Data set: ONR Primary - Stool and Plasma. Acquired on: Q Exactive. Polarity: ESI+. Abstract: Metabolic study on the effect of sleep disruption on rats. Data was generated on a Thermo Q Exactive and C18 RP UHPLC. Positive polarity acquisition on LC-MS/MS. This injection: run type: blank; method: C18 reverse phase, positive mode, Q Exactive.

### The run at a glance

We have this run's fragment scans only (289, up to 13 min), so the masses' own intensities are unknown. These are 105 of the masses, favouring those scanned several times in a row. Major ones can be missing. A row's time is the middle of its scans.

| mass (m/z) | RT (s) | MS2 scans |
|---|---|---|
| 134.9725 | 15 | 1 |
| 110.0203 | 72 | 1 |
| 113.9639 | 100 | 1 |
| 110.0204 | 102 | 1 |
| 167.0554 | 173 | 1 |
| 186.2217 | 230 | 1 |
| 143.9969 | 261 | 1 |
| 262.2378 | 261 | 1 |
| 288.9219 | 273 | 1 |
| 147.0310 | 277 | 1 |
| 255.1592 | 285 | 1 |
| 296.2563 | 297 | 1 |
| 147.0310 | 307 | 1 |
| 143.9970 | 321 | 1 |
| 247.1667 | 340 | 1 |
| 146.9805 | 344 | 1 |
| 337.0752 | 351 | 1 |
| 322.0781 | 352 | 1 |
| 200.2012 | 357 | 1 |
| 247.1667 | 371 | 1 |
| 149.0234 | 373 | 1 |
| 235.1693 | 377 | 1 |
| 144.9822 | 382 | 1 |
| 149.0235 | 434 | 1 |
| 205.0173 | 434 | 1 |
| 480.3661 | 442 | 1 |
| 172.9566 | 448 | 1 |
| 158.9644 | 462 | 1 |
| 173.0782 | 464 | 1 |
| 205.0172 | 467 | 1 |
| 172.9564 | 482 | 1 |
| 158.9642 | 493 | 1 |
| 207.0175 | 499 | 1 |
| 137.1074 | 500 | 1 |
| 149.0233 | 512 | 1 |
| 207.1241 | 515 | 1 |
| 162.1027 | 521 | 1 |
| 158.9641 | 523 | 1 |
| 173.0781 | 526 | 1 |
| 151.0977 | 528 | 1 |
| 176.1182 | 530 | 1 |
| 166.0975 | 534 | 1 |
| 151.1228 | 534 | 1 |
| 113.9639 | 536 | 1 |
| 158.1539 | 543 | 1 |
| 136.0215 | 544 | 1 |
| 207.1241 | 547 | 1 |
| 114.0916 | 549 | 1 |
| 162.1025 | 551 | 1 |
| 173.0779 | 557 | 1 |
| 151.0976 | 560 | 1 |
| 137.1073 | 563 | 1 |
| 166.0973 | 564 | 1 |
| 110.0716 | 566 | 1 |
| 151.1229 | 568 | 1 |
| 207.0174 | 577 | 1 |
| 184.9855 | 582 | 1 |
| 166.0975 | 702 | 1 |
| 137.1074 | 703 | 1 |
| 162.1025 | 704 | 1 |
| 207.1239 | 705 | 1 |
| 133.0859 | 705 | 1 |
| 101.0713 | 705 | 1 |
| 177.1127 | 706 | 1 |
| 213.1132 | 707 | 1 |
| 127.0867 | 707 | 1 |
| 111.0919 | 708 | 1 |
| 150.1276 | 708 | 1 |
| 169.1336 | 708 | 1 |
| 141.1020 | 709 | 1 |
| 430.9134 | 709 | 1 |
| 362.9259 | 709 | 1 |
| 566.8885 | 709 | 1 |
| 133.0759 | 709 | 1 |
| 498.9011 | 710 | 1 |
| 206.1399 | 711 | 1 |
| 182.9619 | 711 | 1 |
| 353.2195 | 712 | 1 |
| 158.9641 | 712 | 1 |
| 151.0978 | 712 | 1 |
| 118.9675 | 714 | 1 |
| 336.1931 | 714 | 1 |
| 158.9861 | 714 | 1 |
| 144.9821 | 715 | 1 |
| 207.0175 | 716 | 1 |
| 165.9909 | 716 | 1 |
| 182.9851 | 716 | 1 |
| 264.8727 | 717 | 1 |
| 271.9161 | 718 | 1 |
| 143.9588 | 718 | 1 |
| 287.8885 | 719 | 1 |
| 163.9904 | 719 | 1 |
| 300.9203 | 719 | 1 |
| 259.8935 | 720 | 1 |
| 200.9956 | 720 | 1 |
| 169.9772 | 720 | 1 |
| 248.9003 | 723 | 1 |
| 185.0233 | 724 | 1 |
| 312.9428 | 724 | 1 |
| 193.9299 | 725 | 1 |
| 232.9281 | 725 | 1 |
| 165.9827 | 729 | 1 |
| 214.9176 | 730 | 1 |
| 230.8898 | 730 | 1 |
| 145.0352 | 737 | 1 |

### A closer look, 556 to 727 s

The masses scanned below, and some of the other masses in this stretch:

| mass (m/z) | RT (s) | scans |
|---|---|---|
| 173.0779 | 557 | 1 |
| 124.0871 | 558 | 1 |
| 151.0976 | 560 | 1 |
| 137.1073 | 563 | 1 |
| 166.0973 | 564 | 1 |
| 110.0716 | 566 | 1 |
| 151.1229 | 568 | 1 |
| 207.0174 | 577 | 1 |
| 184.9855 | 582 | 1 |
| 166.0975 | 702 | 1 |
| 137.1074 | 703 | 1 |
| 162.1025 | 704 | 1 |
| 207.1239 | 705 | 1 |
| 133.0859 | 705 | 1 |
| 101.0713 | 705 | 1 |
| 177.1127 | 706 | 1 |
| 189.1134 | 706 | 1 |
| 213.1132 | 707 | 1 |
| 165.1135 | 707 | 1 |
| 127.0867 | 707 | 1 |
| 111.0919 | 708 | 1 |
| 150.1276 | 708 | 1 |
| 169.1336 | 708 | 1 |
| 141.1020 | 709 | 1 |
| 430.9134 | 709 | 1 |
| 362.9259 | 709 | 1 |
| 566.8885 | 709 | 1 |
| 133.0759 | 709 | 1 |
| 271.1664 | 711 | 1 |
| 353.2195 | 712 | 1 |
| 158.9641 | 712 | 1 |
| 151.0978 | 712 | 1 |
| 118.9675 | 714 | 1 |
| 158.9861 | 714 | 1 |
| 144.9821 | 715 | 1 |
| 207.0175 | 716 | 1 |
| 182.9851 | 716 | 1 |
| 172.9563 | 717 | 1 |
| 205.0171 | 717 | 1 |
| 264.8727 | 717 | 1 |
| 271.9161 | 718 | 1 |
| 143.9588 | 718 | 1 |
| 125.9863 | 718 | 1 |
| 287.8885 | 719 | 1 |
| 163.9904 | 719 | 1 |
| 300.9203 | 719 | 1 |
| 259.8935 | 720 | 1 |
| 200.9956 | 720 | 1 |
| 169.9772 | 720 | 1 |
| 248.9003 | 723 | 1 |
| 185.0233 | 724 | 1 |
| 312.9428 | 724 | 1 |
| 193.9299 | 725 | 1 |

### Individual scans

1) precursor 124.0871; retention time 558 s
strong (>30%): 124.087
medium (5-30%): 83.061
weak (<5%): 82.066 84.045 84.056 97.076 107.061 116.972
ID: The ion is C6H10N3+. Confidence 1.00.
Peak formulas, by exact mass:
  82.066 C5H8N+ (CH2N2 lost)
  83.061 C4H7N2+ (C2H3N lost)
  84.056 C3H6N3+ (C3H4 lost)
  97.076 C5H9N2+ (HCN lost)
  107.061 C6H7N2+ (NH3 lost)
  124.087 precursor

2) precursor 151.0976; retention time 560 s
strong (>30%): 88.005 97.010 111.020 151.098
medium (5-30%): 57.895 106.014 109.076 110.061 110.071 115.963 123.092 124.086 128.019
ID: Ion formula probably C7H11N4+. This ion alone may not settle the call.

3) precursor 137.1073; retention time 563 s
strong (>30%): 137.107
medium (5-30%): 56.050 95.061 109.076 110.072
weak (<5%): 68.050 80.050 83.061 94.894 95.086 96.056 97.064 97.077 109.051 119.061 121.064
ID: The ion is C8H13N2+. Confidence 1.00.
Peak formulas, by exact mass:
  56.050 C3H6N+ (C5H7N lost)
  68.050 C4H6N+ (C4H7N lost)
  80.050 C5H6N+ (C3H7N lost)
  83.061 C4H7N2+ (C4H6 lost)
  95.061 C5H7N2+ (C3H6 lost)
  95.086 C7H11+ (CH2N2 lost)
  97.077 C5H9N2+ (C3H4 lost)
  109.076 C6H9N2+ (C2H4 lost)
  137.107 precursor

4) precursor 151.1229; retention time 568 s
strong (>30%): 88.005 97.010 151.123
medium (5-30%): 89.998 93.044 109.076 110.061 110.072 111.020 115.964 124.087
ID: Mass differences fit C3H6 to 109.076.

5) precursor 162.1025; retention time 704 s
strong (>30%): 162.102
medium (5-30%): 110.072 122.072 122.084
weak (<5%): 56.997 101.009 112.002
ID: The ion is C9H12N3+. Confidence 0.99.
Peak formulas, by exact mass:
  110.072 C5H8N3+ (C4H4 lost)
  122.072 C6H8N3+ (C3H4 lost)
  122.084 C7H10N2+•
  162.102 precursor

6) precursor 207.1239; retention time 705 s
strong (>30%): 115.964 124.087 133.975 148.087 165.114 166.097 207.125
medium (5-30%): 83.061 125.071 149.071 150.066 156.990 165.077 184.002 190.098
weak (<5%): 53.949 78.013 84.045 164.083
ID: The ion is C10H15N4O+. Confidence 0.95.
Peak formulas, by exact mass:
  83.061 C4H7N2+
  84.045 C4H6NO+
  124.087 C6H10N3+ (C4H5NO lost)
  125.071 C6H9N2O+ (C4H6N2 lost)
  148.087 C8H10N3+ (C2H5NO lost)
  149.071 C8H9N2O+ (C2H6N2 lost)
  150.066 C7H8N3O+ (C3H7N lost)
  164.083 C8H10N3O+ (C2H5N lost)
  165.077 C7H9N4O+ (C3H6 lost)
  165.114 C8H13N4+ (C2H2O lost)
  166.097 C8H12N3O+ (C2H3N lost)
  190.098 C10H12N3O+ (NH3 lost)
  207.125 precursor

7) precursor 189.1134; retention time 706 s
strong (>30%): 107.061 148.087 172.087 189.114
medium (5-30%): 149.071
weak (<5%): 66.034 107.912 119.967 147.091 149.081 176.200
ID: The ion is C10H13N4+. Confidence 0.99.
Peak formulas, by exact mass:
  66.034 C4H4N+
  107.061 C6H7N2+ (C4H6N2 lost)
  147.091 C9H11N2+ (CH2N2 lost)
  148.087 C8H10N3+ (C2H3N lost)
  172.087 C10H10N3+ (NH3 lost)
  189.114 precursor

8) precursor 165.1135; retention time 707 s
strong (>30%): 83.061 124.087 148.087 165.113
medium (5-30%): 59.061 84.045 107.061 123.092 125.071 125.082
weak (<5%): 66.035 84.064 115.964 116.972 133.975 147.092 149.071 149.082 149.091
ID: The ion is C8H13N4+. Confidence 1.00.
Peak formulas, by exact mass:
  59.061 C2H7N2+
  83.061 C4H7N2+ (C4H6N2 lost)
  107.061 C6H7N2+ (C2H6N2 lost)
  123.092 C7H11N2+ (CH2N2 lost)
  124.087 C6H10N3+ (C2H3N lost)
  125.082 C5H9N4+ (C3H4 lost)
  148.087 C8H10N3+ (NH3 lost)
  165.113 precursor

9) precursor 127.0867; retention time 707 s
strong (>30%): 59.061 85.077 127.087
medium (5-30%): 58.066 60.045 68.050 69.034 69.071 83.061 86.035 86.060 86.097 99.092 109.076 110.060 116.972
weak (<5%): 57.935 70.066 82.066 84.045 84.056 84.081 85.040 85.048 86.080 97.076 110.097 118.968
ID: The ion is C6H11N2O+. Confidence 1.00.
Peak formulas, by exact mass:
  58.066 C3H8N+ (C3H3NO lost)
  59.061 C2H7N2+ (C4H4O lost)
  60.045 C2H6NO+ (C4H5N lost)
  68.050 C4H6N+ (C2H5NO lost)
  69.034 C4H5O+ (C2H6N2 lost)
  69.071 C5H9+ (CH2N2O lost)
  82.066 C5H8N+ (CH3NO lost)
  83.061 C4H7N2+ (C2H4O lost)
  84.045 C4H6NO+ (C2H5N lost)
  84.081 C5H10N+ (HNCO lost)
  85.040 C3H5N2O+ (C3H6 lost)
  85.077 C4H9N2+ (C2H2O lost)
  86.060 C4H8NO+ (C2H3N lost)
  99.092 C5H11N2+ (CO lost)
  109.076 C6H9N2+ (H2O lost)
  110.060 C6H8NO+ (NH3 lost)
  127.087 precursor

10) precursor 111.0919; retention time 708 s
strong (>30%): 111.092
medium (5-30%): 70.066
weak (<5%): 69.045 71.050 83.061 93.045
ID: The ion is C6H11N2+. Confidence 1.00.
Peak formulas, by exact mass:
  69.045 C3H5N2+ (C3H6 lost)
  70.066 C4H8N+ (C2H3N lost)
  83.061 C4H7N2+ (C2H4 lost)
  111.092 precursor

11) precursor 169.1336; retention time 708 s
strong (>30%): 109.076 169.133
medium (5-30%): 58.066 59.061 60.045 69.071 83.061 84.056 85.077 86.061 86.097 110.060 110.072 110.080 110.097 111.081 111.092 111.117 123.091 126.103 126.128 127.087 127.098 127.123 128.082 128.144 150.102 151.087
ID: C9H17N2O+; most likely C9H16N2O as [M+H]+. No structure assigned. Confidence 0.80.
Peak formulas, by exact mass:
  58.066 C3H8N+
  59.061 C2H7N2+
  60.045 C2H6NO+
  69.071 C5H9+
  83.061 C4H7N2+ (C5H10O lost)
  85.077 C4H9N2+ (C5H8O lost)
  86.061 C4H8NO+ (C5H9N lost)
  86.097 C5H12N+ (C4H5NO lost)
  109.076 C6H9N2+ (C3H8O lost)
  110.060 C6H8NO+ (C3H9N lost)
  110.097 C7H12N+ (C2H5NO lost)
  111.092 C6H11N2+ (C3H6O lost)
  111.117 C8H15+ (CH2N2O lost)
  123.091 C7H11N2+ (C2H6O lost)
  126.128 C8H16N+ (HNCO lost)
  127.087 C6H11N2O+ (C3H6 lost)
  127.123 C7H15N2+ (C2H2O lost)
  169.133 precursor

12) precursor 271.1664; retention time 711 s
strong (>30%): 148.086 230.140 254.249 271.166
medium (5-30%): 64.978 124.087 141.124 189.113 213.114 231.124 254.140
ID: The ion is C14H19N6+. This ion alone may not settle the call. Confidence 0.97.
Peak formulas, by exact mass:
  124.087 C6H10N3+
  148.086 C8H10N3+
  189.113 C10H13N4+ (C4H6N2 lost)
  213.114 C12H13N4+ (C2H6N2 lost)
  230.140 C12H16N5+ (C2H3N lost)
  254.140 C14H16N5+ (NH3 lost)
  271.166 precursor

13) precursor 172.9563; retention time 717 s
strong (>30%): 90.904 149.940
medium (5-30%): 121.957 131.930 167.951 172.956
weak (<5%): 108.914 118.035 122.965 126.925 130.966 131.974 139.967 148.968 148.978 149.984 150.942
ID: Reads as inorganic or metal-containing ion. Confidence 0.80.

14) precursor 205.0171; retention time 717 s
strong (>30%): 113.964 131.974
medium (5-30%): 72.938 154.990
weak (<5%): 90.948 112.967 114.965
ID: Reads as inorganic or metal-containing ion. Confidence 0.80.

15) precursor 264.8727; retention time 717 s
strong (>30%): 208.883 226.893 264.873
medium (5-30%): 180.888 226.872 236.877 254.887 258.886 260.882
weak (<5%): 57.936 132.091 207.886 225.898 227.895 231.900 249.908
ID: Reads as inorganic or metal-containing ion. Confidence 0.80.

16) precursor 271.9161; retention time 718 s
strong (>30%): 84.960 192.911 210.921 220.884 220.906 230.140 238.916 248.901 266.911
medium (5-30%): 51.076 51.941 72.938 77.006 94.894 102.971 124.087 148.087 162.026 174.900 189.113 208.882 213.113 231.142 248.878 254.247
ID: Reads as inorganic or metal-containing ion. Confidence 0.80.

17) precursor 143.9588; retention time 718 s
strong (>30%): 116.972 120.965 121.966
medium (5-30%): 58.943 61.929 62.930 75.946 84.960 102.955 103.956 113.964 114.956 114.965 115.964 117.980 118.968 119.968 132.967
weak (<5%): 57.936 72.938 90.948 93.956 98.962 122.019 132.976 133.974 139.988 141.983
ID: Reads as inorganic or metal-containing ion. Confidence 0.80.

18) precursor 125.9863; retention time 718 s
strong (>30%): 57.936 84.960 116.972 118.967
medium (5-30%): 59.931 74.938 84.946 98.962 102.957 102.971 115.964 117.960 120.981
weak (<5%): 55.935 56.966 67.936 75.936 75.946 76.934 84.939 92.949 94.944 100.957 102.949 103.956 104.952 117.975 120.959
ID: Reads as inorganic or metal-containing ion. Confidence 0.80.

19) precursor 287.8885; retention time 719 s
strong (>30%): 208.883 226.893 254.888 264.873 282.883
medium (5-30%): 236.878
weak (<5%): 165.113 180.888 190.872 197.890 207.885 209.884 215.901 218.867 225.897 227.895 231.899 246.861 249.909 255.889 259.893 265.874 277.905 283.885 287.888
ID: Reads as inorganic or metal-containing ion. Confidence 0.80.

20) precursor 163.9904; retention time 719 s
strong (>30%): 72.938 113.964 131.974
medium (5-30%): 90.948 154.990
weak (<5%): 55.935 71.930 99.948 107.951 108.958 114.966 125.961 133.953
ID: Reads as inorganic or metal-containing ion. Confidence 0.80.

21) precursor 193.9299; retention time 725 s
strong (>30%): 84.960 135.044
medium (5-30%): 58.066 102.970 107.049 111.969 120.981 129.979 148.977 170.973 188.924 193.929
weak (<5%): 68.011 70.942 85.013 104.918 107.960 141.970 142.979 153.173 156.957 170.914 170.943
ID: Not annotated.

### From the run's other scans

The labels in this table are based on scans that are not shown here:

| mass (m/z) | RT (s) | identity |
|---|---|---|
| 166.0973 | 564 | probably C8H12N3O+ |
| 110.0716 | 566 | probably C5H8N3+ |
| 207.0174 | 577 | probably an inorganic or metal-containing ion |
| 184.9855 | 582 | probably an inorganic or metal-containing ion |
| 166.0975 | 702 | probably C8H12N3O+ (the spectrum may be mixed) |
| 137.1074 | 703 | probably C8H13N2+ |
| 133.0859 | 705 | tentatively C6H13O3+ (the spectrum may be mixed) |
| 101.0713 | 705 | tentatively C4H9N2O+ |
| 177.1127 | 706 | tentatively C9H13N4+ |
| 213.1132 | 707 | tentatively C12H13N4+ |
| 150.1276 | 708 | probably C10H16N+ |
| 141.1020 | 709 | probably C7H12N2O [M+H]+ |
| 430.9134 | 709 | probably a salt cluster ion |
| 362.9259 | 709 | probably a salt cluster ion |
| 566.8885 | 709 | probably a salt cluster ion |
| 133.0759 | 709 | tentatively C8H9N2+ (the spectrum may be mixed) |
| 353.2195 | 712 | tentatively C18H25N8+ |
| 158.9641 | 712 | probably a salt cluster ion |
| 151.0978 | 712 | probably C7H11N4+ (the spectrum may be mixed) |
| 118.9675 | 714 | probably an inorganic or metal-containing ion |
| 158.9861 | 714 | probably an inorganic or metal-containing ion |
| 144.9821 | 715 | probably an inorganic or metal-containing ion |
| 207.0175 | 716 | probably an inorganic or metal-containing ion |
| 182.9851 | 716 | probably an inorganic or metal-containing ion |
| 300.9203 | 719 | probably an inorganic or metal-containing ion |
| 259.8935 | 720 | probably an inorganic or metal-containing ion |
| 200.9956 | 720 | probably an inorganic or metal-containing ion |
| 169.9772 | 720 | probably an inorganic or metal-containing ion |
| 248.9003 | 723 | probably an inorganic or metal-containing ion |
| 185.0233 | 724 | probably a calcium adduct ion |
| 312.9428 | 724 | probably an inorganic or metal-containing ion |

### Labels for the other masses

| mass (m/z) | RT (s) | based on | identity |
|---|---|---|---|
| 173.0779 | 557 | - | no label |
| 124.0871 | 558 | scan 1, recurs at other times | C6H10N3+ (perhaps background, or a peak's tail) |
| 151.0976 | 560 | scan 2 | tentatively C7H11N4+ |
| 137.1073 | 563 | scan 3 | C8H13N2+ |
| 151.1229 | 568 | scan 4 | no label |
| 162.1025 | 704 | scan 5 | C9H12N3+ |
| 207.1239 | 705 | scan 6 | C10H15N4O+ |
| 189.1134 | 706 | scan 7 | C10H13N4+ |
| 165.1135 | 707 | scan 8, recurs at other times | C8H13N4+ (perhaps background, or a peak's tail) |
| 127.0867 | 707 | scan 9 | C6H11N2O+ |
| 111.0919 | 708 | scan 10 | C6H11N2+ |
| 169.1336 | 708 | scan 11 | probably C9H16N2O [M+H]+ |
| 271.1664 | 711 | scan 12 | probably C14H19N6+ |
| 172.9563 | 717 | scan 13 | probably an inorganic or metal-containing ion |
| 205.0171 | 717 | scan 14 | probably an inorganic or metal-containing ion |
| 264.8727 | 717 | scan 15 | probably an inorganic or metal-containing ion |
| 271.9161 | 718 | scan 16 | probably an inorganic or metal-containing ion |
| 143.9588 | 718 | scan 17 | probably an inorganic or metal-containing ion |
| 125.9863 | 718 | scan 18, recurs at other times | probably an inorganic or metal-containing ion (perhaps background, or a peak's tail) |
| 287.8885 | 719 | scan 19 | probably an inorganic or metal-containing ion |
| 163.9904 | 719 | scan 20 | probably an inorganic or metal-containing ion |
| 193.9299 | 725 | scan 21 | no label |